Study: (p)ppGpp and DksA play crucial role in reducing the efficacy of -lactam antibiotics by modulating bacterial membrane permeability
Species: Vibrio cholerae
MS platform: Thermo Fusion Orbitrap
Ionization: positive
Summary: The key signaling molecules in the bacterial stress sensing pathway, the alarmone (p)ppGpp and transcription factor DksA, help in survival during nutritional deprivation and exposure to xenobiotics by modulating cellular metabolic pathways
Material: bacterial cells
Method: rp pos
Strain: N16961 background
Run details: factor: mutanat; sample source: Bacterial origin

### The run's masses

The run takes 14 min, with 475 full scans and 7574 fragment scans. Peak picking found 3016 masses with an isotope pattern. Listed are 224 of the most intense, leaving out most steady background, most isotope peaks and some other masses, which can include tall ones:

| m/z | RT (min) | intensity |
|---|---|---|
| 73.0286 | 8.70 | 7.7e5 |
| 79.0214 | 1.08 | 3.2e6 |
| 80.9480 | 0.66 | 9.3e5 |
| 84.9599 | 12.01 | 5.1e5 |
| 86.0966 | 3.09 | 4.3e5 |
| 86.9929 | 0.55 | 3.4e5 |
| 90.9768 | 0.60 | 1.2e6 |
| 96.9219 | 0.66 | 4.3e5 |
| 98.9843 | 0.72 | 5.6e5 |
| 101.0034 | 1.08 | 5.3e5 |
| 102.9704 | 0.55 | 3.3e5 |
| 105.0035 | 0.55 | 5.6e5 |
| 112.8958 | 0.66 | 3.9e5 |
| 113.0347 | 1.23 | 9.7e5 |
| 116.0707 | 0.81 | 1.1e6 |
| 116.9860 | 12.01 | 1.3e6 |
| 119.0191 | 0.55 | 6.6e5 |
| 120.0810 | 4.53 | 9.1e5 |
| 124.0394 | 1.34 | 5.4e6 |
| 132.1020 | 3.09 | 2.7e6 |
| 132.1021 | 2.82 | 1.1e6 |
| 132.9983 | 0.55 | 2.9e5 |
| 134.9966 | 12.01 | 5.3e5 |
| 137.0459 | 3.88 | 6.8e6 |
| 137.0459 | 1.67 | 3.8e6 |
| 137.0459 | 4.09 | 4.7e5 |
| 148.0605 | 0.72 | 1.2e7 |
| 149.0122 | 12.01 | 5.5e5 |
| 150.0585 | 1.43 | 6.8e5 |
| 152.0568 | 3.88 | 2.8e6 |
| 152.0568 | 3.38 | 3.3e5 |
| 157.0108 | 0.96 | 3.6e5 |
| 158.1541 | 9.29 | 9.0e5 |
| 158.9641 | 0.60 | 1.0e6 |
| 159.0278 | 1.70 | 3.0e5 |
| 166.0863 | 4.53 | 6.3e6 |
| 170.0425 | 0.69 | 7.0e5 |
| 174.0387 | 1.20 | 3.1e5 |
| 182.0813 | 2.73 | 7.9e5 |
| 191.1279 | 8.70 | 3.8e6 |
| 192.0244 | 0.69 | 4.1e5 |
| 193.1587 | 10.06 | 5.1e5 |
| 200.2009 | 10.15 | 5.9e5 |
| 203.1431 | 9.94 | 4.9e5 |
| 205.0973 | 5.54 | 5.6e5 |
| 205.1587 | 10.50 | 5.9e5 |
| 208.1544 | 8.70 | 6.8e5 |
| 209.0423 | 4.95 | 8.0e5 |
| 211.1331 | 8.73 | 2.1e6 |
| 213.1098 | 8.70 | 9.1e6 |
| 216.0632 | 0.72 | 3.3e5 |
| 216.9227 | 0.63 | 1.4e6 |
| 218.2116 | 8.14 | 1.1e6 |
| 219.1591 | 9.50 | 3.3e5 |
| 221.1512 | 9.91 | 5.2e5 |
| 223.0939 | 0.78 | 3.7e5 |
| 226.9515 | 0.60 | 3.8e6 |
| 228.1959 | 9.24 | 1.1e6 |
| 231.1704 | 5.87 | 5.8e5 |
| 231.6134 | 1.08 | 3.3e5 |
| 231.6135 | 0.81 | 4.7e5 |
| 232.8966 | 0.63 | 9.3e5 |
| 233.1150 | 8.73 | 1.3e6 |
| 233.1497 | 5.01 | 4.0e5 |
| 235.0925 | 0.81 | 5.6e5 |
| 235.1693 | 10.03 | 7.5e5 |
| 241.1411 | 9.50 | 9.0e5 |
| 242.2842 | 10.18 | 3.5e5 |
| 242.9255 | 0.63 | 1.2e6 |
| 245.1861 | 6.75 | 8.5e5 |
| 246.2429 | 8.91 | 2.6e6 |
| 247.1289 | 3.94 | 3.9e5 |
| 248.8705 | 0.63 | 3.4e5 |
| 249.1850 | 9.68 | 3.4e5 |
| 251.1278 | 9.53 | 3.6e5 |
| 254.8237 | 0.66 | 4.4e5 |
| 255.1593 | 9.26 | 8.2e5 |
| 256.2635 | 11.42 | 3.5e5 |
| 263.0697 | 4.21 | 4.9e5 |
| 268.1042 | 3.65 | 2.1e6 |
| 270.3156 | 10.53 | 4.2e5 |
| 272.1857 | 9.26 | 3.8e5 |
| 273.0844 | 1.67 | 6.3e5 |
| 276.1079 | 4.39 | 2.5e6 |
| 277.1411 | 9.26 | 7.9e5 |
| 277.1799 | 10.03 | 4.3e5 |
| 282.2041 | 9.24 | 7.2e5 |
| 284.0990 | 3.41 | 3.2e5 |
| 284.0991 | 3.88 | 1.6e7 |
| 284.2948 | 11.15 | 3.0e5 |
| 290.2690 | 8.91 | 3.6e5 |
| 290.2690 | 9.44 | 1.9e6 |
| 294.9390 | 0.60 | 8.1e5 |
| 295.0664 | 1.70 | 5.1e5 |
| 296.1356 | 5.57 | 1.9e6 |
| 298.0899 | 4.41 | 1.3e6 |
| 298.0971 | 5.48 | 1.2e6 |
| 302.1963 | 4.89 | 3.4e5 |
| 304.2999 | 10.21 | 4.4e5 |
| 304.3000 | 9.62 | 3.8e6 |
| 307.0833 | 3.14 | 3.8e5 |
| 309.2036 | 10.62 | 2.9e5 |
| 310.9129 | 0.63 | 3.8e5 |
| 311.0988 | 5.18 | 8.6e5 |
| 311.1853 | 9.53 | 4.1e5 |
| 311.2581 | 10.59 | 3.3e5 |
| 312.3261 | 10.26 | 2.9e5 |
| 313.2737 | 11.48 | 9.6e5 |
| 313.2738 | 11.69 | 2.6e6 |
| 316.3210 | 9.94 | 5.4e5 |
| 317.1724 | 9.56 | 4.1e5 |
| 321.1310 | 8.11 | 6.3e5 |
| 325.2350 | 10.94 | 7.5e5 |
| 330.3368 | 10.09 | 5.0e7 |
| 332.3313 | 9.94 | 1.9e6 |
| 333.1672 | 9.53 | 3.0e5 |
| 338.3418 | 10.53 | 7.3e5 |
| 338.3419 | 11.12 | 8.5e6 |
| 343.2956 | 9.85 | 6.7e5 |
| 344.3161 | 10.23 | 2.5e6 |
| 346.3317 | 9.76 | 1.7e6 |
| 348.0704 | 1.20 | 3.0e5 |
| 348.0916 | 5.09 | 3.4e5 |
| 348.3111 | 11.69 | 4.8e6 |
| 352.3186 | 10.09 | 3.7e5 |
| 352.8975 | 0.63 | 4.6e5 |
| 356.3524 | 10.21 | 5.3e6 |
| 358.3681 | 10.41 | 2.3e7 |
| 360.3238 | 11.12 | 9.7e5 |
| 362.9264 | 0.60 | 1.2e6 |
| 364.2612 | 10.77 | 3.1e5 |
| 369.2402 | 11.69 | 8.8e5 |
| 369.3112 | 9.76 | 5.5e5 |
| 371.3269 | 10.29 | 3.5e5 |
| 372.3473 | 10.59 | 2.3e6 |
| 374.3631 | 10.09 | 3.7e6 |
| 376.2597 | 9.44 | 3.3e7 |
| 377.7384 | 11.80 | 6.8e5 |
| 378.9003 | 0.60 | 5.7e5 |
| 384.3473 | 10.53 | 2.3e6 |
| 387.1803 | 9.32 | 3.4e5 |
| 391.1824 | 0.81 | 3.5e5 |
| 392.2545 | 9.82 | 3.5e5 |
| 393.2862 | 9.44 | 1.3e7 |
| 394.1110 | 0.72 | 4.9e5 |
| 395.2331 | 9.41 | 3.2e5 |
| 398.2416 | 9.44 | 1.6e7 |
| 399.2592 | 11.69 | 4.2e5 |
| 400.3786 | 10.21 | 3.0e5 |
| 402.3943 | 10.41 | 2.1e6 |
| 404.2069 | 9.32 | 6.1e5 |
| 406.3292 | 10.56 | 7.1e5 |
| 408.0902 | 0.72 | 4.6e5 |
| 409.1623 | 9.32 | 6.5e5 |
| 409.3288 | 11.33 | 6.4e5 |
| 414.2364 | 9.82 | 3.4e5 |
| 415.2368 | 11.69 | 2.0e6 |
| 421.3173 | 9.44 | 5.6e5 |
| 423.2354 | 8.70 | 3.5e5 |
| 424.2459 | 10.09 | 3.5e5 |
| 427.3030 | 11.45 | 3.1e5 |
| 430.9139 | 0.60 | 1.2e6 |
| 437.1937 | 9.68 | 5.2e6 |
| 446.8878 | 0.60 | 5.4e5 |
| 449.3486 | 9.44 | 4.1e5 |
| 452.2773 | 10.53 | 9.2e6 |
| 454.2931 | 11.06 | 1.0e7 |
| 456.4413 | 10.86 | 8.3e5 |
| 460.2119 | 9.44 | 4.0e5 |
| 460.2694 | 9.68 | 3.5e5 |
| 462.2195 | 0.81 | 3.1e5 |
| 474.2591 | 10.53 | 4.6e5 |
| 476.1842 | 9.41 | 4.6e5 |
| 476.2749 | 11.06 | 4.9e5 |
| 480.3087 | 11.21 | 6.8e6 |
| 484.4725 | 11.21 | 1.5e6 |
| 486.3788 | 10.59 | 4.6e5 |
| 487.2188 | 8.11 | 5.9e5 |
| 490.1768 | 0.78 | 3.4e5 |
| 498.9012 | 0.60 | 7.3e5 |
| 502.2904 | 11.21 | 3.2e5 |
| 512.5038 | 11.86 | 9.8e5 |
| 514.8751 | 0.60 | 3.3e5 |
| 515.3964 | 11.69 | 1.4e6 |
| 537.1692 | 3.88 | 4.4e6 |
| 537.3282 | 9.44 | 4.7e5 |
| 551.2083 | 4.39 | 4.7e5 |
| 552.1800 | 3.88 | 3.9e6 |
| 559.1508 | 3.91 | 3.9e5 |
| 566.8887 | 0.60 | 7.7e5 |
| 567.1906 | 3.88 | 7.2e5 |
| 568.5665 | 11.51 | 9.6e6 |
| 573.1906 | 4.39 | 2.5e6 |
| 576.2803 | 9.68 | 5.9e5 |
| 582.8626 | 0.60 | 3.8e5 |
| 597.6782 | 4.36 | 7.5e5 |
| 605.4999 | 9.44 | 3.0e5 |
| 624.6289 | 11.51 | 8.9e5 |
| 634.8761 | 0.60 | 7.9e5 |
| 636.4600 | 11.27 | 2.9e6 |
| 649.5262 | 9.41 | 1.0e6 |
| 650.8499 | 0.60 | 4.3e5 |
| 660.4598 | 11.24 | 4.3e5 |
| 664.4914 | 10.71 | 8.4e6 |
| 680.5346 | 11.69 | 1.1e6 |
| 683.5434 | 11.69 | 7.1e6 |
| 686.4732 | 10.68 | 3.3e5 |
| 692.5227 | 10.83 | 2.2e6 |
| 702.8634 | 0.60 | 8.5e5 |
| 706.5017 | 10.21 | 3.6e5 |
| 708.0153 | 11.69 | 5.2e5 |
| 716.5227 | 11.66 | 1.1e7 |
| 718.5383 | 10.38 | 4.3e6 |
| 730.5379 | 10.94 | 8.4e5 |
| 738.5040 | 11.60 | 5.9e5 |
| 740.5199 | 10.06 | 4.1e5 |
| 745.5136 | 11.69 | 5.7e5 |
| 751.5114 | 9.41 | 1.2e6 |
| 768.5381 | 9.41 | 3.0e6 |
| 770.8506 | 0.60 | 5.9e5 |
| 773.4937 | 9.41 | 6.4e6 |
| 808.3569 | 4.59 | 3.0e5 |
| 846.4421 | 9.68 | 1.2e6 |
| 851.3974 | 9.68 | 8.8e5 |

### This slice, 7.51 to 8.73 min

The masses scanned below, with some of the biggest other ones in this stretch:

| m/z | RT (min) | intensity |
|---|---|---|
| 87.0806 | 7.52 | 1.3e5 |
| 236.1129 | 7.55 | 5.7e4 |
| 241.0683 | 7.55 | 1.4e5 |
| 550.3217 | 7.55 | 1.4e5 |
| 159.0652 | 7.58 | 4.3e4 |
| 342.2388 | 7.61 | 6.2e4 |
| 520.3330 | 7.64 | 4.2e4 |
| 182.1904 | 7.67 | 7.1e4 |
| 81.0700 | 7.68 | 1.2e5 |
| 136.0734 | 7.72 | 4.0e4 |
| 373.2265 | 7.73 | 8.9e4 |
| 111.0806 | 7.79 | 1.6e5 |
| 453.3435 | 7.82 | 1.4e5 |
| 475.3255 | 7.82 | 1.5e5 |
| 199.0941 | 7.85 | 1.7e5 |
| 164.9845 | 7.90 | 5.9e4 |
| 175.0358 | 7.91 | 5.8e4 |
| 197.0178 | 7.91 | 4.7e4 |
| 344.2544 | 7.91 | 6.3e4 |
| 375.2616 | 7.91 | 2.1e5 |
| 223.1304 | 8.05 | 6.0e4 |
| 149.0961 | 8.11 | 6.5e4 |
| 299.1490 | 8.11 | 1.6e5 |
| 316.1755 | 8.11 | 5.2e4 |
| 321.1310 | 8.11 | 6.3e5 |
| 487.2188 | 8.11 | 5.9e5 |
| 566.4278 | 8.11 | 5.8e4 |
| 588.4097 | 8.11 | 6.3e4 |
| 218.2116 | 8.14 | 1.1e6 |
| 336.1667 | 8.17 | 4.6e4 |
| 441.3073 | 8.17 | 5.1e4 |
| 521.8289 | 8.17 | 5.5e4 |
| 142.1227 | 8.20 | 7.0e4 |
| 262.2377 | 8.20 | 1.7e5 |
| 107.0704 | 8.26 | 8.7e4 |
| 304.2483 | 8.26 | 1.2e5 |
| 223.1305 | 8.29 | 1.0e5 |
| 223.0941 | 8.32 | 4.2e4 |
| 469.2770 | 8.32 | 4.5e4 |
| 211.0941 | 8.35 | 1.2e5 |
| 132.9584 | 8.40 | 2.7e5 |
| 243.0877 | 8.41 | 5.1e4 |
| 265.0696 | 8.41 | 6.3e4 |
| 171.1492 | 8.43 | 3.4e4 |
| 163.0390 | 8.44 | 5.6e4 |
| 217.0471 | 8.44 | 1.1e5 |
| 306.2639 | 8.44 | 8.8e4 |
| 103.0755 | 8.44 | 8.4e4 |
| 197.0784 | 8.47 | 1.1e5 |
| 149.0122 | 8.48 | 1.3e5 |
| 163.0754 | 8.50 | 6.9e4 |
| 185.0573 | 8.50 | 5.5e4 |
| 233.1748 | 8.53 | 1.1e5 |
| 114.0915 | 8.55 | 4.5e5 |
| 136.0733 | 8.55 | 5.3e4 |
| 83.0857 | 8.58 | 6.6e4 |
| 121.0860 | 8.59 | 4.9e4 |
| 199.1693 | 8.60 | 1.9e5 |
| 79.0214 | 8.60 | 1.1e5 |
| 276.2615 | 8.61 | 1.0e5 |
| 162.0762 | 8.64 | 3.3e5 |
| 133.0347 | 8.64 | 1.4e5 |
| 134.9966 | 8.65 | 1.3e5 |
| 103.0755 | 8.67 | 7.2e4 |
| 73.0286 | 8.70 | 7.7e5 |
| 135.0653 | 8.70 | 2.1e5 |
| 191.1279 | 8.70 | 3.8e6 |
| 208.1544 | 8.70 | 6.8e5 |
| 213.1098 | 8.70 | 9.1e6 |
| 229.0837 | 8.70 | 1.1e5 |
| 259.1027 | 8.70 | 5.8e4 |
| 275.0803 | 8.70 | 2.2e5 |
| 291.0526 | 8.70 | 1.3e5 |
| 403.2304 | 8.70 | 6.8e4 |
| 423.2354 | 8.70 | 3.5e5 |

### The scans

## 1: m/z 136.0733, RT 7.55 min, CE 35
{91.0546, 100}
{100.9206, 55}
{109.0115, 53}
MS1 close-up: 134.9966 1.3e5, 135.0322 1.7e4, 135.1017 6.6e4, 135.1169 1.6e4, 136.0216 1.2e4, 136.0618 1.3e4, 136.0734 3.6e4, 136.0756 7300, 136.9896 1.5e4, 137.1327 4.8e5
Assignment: Ion formula C6H11NNaO+; adduct and structure open. Another ion of the same compound would help confirm this. The spectrum may be mixed.

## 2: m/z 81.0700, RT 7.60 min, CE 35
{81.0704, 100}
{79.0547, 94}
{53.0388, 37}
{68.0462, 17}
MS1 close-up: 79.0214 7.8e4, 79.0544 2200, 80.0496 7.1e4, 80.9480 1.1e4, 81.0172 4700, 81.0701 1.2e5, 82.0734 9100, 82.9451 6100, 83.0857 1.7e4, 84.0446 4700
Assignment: Ion formula C6H9+; adduct and structure open. May be an in-source fragment.

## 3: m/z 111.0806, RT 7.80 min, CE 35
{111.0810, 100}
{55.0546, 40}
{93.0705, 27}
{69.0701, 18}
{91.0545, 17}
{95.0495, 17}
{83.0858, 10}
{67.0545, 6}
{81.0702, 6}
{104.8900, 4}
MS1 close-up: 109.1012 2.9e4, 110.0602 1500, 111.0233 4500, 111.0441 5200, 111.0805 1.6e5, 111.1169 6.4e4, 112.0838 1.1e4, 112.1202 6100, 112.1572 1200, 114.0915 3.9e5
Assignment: Ion formula C7H11O+; adduct and structure open. Estimated probability 1.00.
Assigned peaks: 111.0810 C7H11O+ precursor; 95.0495 C6H7O+; 93.0705 C7H9+; 83.0858 C6H11+; 81.0702 C6H9+; 69.0701 C5H9+; 67.0545 C5H7+; 55.0546 C4H7+

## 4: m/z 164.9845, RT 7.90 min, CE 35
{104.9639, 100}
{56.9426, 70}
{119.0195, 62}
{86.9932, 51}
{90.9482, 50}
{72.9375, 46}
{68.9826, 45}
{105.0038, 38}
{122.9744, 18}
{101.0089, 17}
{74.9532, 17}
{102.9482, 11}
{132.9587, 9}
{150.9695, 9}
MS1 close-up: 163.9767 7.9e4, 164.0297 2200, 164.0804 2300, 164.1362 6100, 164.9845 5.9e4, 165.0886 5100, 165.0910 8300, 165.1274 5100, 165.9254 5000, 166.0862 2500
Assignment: Reads as inorganic or metal-containing ion. Estimated probability 0.80.

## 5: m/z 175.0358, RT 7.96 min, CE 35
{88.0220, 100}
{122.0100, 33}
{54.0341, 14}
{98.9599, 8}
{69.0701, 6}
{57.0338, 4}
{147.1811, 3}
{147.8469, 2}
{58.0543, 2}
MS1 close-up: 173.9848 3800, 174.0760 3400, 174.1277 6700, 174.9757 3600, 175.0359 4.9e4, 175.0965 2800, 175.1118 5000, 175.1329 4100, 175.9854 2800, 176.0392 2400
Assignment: Ion formula C6H11N2S2+; adduct and structure open. Estimated probability 1.00.
Assigned peaks: 122.0100 C3H8NS2+; 88.0220 C3H6NS+; 69.0701 C5H9+; 54.0341 C3H4N+

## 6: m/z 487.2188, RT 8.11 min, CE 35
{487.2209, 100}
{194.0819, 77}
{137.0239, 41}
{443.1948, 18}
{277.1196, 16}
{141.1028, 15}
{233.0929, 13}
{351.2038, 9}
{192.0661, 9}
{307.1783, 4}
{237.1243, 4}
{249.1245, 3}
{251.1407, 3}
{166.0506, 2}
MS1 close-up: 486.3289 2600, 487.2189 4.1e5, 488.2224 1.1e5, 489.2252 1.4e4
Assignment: Likely formula C24H30N4O7 ([M+H]+, ion C24H31N4O7+). Estimated probability 0.96.
Assigned peaks: 487.2209 C24H31N4O7+ precursor; 443.1948 C22H27N4O6+; 351.2038 C17H27N4O4+; 307.1783 C15H23N4O3+; 277.1196 C14H17N2O4+; 249.1245 C13H17N2O3+; 237.1243 C12H17N2O3+; 233.0929 C12H13N2O3+; 194.0819 C10H12NO3+; 192.0661 C10H10NO3+; 141.1028 C7H13N2O+; 137.0239 C7H5O3+
Possible structures (probability): CC1OC(c2cccc(O)c2O)=NC1C(=O)NCCCNCCCNC(=O)c1cccc(O)c1O as [M+H]+ (in silico) (0.19); CC(O)C(NC(=O)c1cccc(O)c1O)C(=O)NCCCNCCCNC(=O)c1cccc(O)c1O as [M+H-H2O]+ (0.06); something else (0.75)

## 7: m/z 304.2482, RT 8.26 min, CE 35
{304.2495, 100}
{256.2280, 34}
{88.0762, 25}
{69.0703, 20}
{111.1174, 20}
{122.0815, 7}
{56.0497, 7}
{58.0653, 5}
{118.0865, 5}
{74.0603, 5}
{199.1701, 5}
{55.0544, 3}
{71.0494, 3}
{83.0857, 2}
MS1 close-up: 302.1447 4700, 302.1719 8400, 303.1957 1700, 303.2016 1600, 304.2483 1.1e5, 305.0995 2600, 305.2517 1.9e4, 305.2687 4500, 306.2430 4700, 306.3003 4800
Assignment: Ion formula C16H34NO4+; adduct and structure open. Estimated probability 1.00.
Assigned peaks: 304.2495 C16H34NO4+ precursor; 256.2280 C15H30NO2+; 199.1701 C12H23O2+; 122.0815 C4H12NO3+; 118.0865 C5H12NO2+; 111.1174 C8H15+; 88.0762 C4H10NO+; 83.0857 C6H11+; 74.0603 C3H8NO+; 71.0494 C4H7O+; 69.0703 C5H9+; 58.0653 C3H8N+; 56.0497 C3H6N+; 55.0544 C4H7+

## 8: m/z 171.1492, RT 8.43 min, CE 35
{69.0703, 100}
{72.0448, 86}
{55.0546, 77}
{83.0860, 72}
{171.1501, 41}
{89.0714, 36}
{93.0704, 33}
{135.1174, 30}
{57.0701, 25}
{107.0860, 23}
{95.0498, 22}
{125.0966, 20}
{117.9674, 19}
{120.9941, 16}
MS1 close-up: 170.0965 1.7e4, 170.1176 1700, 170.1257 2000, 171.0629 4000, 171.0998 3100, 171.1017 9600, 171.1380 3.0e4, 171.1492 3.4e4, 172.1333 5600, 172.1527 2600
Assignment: Likely formula C9H18N2O ([M+H]+, ion C9H19N2O+). Estimated probability 0.96.
Assigned peaks: 171.1501 C9H19N2O+ precursor; 125.0966 C8H13O+; 107.0860 C8H11+; 93.0704 C7H9+; 89.0714 C3H9N2O+; 83.0860 C6H11+; 72.0448 C3H6NO+; 69.0703 C5H9+; 57.0701 C4H9+; 55.0546 C4H7+
Possible structures for C9H18N2O [M+H]+ (probability): O=NN1CCCCCCCCC1 (in silico) (0.17); 3-Cyclohexyl-1,1-dimethylurea, CN(C)C(=O)NC1CCCCC1 (0.11); 2,2,6,6-tetramethyl-1-nitrosopiperidine, CC1(C)CCCC(C)(C)N1N=O (0.04); something else (0.68)

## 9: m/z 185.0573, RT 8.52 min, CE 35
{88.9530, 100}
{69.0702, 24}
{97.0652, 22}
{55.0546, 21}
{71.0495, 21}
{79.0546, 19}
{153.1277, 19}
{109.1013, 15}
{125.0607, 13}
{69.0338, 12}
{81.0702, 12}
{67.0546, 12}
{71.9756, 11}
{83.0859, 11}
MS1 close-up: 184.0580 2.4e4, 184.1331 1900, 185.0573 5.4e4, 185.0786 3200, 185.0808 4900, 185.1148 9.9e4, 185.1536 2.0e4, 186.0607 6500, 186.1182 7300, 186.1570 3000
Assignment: Ion formula C10H10NaO2+; adduct and structure open. Another ion of the same compound would help confirm this. The spectrum may be mixed.

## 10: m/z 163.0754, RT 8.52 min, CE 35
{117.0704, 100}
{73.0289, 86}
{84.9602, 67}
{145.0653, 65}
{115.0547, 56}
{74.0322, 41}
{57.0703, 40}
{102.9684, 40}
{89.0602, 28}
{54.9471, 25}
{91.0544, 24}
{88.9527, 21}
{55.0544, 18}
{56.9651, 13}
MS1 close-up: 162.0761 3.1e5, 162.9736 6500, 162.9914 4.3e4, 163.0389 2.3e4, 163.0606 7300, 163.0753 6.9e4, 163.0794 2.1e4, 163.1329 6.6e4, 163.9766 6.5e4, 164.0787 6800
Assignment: Likely formula C10H10O2 ([M+H]+, ion C10H11O2+). Estimated probability 0.80. The spectrum may be mixed.
Assigned peaks: 145.0653 C10H9O+; 117.0704 C9H9+; 115.0547 C9H7+; 91.0544 C7H7+; 73.0289 C3H5O2+; 55.0544 C4H7+
Possible structures for C10H10O2 [M+H]+ (probability): 2-Methylcinnamic Acid, Cc1ccccc1C=CC(=O)O (0.08); 1,2-dihydronaphthalene-1,2-diol, OC1C=Cc2ccccc2C1O (0.07); something else (0.85)

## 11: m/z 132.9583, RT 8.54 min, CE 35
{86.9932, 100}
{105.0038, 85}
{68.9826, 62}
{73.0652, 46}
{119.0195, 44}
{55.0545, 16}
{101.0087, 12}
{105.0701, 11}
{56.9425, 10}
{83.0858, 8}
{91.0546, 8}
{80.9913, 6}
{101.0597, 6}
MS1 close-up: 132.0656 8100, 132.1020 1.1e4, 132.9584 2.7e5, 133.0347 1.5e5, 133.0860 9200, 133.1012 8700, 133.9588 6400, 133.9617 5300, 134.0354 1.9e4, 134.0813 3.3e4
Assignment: Unassigned.

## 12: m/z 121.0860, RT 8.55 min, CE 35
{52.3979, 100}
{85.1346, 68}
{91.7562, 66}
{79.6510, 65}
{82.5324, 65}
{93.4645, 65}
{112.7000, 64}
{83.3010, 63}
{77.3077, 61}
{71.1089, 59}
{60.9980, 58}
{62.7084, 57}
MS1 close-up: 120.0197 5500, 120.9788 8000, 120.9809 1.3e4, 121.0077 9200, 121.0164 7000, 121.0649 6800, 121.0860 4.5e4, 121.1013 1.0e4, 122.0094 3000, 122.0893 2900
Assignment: Ion formula probably C5H13O3+. A better scan would help confirm this. Some main peaks are unassigned, so the spectrum may be mixed. The spectrum may be mixed.

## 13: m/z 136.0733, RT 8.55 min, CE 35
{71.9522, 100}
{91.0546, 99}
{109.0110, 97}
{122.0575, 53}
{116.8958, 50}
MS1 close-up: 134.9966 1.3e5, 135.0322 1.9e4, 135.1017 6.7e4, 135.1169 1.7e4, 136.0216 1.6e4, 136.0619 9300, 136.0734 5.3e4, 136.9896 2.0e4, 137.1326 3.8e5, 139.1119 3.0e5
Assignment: Ion formula C6H11NNaO+; adduct and structure open. Another ion of the same compound would help confirm this.

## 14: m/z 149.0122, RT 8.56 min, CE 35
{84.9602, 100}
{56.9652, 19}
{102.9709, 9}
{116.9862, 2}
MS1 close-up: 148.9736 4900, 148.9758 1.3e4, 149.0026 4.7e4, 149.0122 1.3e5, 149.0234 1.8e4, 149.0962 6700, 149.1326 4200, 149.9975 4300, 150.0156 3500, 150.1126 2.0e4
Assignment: Likely calcium adduct ion: CaC3H9O4+. Estimated probability 0.96.

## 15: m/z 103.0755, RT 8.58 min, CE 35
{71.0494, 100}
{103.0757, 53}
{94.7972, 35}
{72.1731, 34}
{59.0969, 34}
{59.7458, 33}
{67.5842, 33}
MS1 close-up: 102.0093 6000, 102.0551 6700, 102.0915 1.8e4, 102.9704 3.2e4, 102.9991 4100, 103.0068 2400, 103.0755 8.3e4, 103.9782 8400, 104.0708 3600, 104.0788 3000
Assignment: Ion formula C5H11O2+; adduct and structure open. A better scan would help confirm this.

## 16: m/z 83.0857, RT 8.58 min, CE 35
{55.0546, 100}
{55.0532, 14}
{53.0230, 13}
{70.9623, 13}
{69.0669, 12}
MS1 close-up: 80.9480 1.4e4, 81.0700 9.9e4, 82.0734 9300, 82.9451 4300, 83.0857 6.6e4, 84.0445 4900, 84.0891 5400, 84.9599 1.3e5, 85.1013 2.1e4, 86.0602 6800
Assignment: Ion formula probably C6H11+. Estimated probability 0.88.
Assigned peaks: 55.0546 C4H7+

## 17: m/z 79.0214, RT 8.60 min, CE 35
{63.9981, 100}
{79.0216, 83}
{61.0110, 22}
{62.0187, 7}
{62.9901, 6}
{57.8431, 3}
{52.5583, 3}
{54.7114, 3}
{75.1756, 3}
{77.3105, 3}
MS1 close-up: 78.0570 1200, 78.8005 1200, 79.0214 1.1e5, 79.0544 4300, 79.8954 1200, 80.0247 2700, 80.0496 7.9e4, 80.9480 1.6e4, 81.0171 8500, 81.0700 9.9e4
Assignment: Best structure, with high confidence: Dimethyl sulfoxide, C[S+](C)[O-] (C2H6OS, [M+H]+). Estimated probability 0.90.
Assigned peaks: 79.0216 C2H7OS+ precursor; 62.9901 CH3OS+; 61.0110 C2H5S+
Possible structures for C2H6OS [M+H]+ (probability): Dimethyl sulfoxide, C[S+](C)[O-] (0.90); something else (0.10)

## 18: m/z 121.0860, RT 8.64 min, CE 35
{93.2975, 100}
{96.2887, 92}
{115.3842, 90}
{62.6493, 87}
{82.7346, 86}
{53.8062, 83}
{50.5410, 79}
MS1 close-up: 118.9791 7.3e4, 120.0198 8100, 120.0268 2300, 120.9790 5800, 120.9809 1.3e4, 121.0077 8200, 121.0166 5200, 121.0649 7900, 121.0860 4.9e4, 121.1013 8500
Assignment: Ion formula probably C5H13O3+. A better scan would help confirm this. Some main peaks are unassigned, so the spectrum may be mixed. The spectrum may be mixed.

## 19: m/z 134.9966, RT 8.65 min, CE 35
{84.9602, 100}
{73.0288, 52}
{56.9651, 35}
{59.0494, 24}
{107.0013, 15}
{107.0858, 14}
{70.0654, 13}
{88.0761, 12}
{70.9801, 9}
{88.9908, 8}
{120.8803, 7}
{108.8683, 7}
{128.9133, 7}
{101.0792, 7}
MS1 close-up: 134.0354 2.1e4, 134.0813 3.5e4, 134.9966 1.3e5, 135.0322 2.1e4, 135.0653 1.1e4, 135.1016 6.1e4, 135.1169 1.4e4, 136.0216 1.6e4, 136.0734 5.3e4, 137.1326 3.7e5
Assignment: Reads as metal adduct ion. Estimated probability 0.85.

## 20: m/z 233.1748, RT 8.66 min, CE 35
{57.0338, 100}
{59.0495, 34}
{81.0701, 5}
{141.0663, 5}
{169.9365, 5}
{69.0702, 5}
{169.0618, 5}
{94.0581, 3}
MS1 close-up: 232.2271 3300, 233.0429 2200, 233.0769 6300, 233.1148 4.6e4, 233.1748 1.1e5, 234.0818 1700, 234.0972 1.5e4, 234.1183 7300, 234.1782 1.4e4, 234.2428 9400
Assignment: Ion formula C12H25O4+; adduct and structure open. Estimated probability 0.98.
Assigned peaks: 81.0701 C6H9+; 69.0702 C5H9+; 59.0495 C3H7O+; 57.0338 C3H5O+
Possible structures (probability): C=CCOCC(C)OCC(C)OCC(C)O as [M+H]+ (0.05); Tetrapropylene glycol, CC(O)COC(C)COC(C)COC(C)CO as [M+H-H2O]+ (0.05); something else (0.90)

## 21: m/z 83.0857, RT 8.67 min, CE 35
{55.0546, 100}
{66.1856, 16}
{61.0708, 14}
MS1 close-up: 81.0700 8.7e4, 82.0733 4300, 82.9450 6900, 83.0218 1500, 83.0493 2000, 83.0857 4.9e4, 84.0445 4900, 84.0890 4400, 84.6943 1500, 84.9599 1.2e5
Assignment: Ion formula C6H11+; adduct and structure open. A better scan would help confirm this. Estimated probability 0.97.
Assigned peaks: 55.0546 C4H7+
Possible structures for C6H12O [M+H-H2O]+ (probability): 1-hexen-3-ol, C=CC(O)CCC (0.14); 3-Hexen-1-ol, CCC=CCCO (0.06); Cyclohexanol, OC1CCCCC1 (0.04); 3-Methyl-1-penten-3-ol, C=CC(C)(O)CC (0.04); something else (0.72)

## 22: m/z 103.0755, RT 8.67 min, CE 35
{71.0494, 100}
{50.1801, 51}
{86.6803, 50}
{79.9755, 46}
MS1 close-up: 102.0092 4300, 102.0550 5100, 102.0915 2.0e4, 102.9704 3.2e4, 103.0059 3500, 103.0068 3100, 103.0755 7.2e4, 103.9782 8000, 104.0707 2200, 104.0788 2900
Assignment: Ion formula C5H11O2+; adduct and structure open.

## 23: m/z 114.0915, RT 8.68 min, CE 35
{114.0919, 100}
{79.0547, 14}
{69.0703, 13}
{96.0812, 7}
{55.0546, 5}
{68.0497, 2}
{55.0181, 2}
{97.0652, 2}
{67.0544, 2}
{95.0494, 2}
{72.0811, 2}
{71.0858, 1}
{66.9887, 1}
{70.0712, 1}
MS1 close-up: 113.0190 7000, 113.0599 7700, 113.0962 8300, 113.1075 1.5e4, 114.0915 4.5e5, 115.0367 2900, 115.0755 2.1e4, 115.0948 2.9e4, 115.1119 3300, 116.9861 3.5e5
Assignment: Ion formula C6H12NO+; adduct and structure open. Estimated probability 1.00.
Assigned peaks: 114.0919 C6H12NO+ precursor; 97.0652 C6H9O+; 96.0812 C6H10N+; 79.0547 C6H7+; 72.0811 C4H10N+; 71.0858 C5H11+; 69.0703 C5H9+; 68.0497 C4H6N+; 67.0544 C5H7+; 55.0546 C4H7+; 55.0181 C3H3O+

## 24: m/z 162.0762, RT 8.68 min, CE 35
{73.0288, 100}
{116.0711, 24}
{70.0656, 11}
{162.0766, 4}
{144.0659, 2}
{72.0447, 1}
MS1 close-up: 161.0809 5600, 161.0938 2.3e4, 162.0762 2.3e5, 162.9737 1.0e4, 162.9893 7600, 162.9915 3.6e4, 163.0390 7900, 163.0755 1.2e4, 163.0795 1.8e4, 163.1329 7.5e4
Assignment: Ion formula C6H12NO4+; adduct and structure open. Estimated probability 0.99.
Assigned peaks: 162.0766 C6H12NO4+ precursor; 116.0711 C5H10NO2+; 73.0288 C3H5O2+; 70.0656 C4H8N+

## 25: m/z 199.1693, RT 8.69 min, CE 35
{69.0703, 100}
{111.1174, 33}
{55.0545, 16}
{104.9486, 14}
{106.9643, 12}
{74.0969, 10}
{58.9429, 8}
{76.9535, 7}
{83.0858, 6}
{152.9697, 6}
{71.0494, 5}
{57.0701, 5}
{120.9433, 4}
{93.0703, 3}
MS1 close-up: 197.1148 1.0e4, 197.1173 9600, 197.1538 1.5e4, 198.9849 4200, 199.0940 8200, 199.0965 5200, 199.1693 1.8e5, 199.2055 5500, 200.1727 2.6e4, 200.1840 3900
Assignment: Ion formula C12H23O2+; adduct and structure open. Estimated probability 1.00.
Assigned peaks: 111.1174 C8H15+; 83.0858 C6H11+; 71.0494 C4H7O+; 69.0703 C5H9+; 57.0701 C4H9+; 55.0545 C4H7+

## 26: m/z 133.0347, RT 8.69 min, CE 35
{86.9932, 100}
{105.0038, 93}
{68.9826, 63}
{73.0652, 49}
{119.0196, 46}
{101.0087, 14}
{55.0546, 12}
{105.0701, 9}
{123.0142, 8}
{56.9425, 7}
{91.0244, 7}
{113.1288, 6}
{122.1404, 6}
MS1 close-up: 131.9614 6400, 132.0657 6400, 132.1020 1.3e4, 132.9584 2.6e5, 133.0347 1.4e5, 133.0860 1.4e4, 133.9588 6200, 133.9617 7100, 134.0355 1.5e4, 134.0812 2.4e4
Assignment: Likely magnesium adduct ion: MgC3H9O4+. Estimated probability 0.97. The spectrum may be mixed.

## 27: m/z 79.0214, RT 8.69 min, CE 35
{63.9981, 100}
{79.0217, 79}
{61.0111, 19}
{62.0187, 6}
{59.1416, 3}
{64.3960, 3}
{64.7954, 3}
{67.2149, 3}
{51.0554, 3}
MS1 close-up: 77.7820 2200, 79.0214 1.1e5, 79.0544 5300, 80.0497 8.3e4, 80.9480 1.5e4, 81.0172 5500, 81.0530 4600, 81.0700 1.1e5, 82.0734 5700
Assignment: Best structure, with high confidence: Dimethyl sulfoxide, C[S+](C)[O-] (C2H6OS, [M+H]+). Estimated probability 0.90.
Assigned peaks: 79.0217 C2H7OS+ precursor; 61.0111 C2H5S+
Possible structures for C2H6OS [M+H]+ (probability): Dimethyl sulfoxide, C[S+](C)[O-] (0.90); something else (0.10)

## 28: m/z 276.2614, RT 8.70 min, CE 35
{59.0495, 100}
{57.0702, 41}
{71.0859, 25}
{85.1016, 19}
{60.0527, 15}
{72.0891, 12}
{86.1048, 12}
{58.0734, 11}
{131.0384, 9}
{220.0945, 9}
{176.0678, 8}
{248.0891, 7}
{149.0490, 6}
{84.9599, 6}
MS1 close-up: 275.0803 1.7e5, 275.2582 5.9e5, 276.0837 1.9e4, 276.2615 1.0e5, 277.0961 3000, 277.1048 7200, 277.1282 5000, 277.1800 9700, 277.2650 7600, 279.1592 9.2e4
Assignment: Likely formula C16H34O3 ([M+H]+, ion C16H35O3+). What was isolated is the M+1 isotope of that ion. Estimated probability 0.93.

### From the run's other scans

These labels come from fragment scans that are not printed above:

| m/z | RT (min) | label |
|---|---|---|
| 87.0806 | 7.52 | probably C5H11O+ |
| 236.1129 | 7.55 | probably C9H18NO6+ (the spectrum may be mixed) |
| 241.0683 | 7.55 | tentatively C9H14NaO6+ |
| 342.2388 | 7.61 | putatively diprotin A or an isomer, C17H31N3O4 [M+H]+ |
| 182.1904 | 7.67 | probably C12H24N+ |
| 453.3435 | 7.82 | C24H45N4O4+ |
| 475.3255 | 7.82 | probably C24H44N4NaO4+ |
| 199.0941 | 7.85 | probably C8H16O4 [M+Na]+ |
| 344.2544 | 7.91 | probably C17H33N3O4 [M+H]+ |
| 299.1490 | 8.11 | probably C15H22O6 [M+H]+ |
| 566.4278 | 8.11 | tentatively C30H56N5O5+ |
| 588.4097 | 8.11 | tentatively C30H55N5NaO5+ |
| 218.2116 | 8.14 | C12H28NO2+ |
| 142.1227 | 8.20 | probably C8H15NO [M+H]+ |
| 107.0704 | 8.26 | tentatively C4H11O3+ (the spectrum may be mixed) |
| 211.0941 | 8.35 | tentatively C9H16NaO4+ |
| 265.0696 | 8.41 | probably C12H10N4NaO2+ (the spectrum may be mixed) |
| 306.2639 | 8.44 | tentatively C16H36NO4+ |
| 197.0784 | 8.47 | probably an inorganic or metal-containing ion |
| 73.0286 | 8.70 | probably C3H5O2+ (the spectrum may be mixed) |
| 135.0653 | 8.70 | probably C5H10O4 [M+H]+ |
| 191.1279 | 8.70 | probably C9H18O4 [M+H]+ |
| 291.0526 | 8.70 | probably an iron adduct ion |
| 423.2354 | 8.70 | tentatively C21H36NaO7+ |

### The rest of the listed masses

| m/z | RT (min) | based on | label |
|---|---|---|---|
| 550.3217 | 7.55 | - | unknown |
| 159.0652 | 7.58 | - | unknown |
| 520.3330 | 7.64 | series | probably an ethoxylated polymer, one of a series 44.026 Da apart in neutral mass |
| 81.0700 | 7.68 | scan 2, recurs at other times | probably C6H9+ (perhaps background, or a peak's tail) |
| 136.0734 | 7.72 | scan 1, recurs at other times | probably C6H11NNaO+ (the spectrum may be mixed) (perhaps background, or a peak's tail) |
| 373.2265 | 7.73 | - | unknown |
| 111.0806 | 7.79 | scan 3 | C7H11O+ |
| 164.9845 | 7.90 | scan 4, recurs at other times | probably an inorganic or metal-containing ion (perhaps background, or a peak's tail) |
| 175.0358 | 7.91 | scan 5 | C6H11N2S2+ |
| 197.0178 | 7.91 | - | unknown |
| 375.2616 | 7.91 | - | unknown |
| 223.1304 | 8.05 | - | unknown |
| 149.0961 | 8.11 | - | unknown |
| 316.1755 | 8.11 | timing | probably [M+NH4]+ of the molecule that gives 299.1490 (C15H22O6) |
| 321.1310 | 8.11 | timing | probably [M+Na]+ of the molecule that gives 299.1490 (C15H22O6) |
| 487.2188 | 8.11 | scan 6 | probably C24H30N4O7 [M+H]+ |
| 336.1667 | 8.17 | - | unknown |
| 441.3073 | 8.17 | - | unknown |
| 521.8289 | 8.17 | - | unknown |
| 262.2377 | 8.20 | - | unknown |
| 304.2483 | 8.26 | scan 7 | C16H34NO4+ |
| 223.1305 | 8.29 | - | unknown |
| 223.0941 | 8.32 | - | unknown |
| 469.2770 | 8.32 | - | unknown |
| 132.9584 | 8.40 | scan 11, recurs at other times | unknown (perhaps background, or a peak's tail) |
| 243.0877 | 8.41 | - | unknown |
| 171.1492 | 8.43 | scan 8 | probably C9H18N2O [M+H]+ |
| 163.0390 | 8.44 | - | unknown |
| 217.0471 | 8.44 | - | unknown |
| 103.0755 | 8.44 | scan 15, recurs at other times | probably C5H11O2+ (perhaps background, or a peak's tail) |
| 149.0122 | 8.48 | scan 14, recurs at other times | probably a calcium adduct ion (perhaps background, or a peak's tail) |
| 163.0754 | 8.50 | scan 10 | probably C10H10O2 [M+H]+ (the spectrum may be mixed) |
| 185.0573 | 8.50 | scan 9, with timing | probably [M+Na]+ of the molecule that gives 163.0754 (C10H10O2) |
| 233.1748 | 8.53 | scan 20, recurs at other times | C12H25O4+ (perhaps background, or a peak's tail) |
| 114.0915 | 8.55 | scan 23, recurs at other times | C6H12NO+ (perhaps background, or a peak's tail) |
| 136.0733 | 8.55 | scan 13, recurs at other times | probably C6H11NNaO+ (perhaps background, or a peak's tail) |
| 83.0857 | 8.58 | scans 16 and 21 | tentatively C6H11+ |
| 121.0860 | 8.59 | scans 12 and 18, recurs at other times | tentatively C5H13O3+ (the spectrum may be mixed) (perhaps background, or a peak's tail) |
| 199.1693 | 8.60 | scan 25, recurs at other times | C12H23O2+ (perhaps background, or a peak's tail) |
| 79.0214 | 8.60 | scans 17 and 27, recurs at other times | Dimethyl sulfoxide, C2H6OS [M+H]+, usually a lab contaminant (perhaps background, or a peak's tail) |
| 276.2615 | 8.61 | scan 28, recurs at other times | perhaps an isotope peak of C16H35O3+ (perhaps background, or a peak's tail) |
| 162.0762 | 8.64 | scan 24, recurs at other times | C6H12NO4+ (perhaps background, or a peak's tail) |
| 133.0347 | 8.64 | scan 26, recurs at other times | probably a magnesium adduct ion (perhaps background, or a peak's tail) |
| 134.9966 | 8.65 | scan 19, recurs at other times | probably a metal adduct ion (perhaps background, or a peak's tail) |
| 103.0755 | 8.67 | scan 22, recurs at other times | probably C5H11O2+ (perhaps background, or a peak's tail) |
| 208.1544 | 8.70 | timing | probably [M+NH4]+ of the molecule that gives 191.1279 (C9H18O4) |
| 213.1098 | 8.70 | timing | probably [M+Na]+ of the molecule that gives 191.1279 (C9H18O4) |
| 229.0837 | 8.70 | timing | probably [M+K]+ of the molecule that gives 191.1279 (C9H18O4) |
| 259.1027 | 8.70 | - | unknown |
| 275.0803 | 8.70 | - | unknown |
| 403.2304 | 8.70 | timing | probably [2M+Na]+ of the molecule that gives 191.1279 (C9H18O4) |

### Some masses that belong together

- At 8.11 min, 3 masses probably come from one molecule, C15H22O6: 299.1490 [M+H]+, 321.1310 [M+Na]+ and 316.1755 [M+NH4]+.
- At 8.50 min, 2 masses probably come from one molecule, C10H10O2: 163.0754 [M+H]+ and 185.0573 [M+Na]+.
- At 8.70 min, 5 masses probably come from one molecule, C9H18O4: 191.1279 [M+H]+, 213.1098 [M+Na]+, 208.1544 [M+NH4]+, 229.0837 [M+K]+ and 403.2304 [2M+Na]+.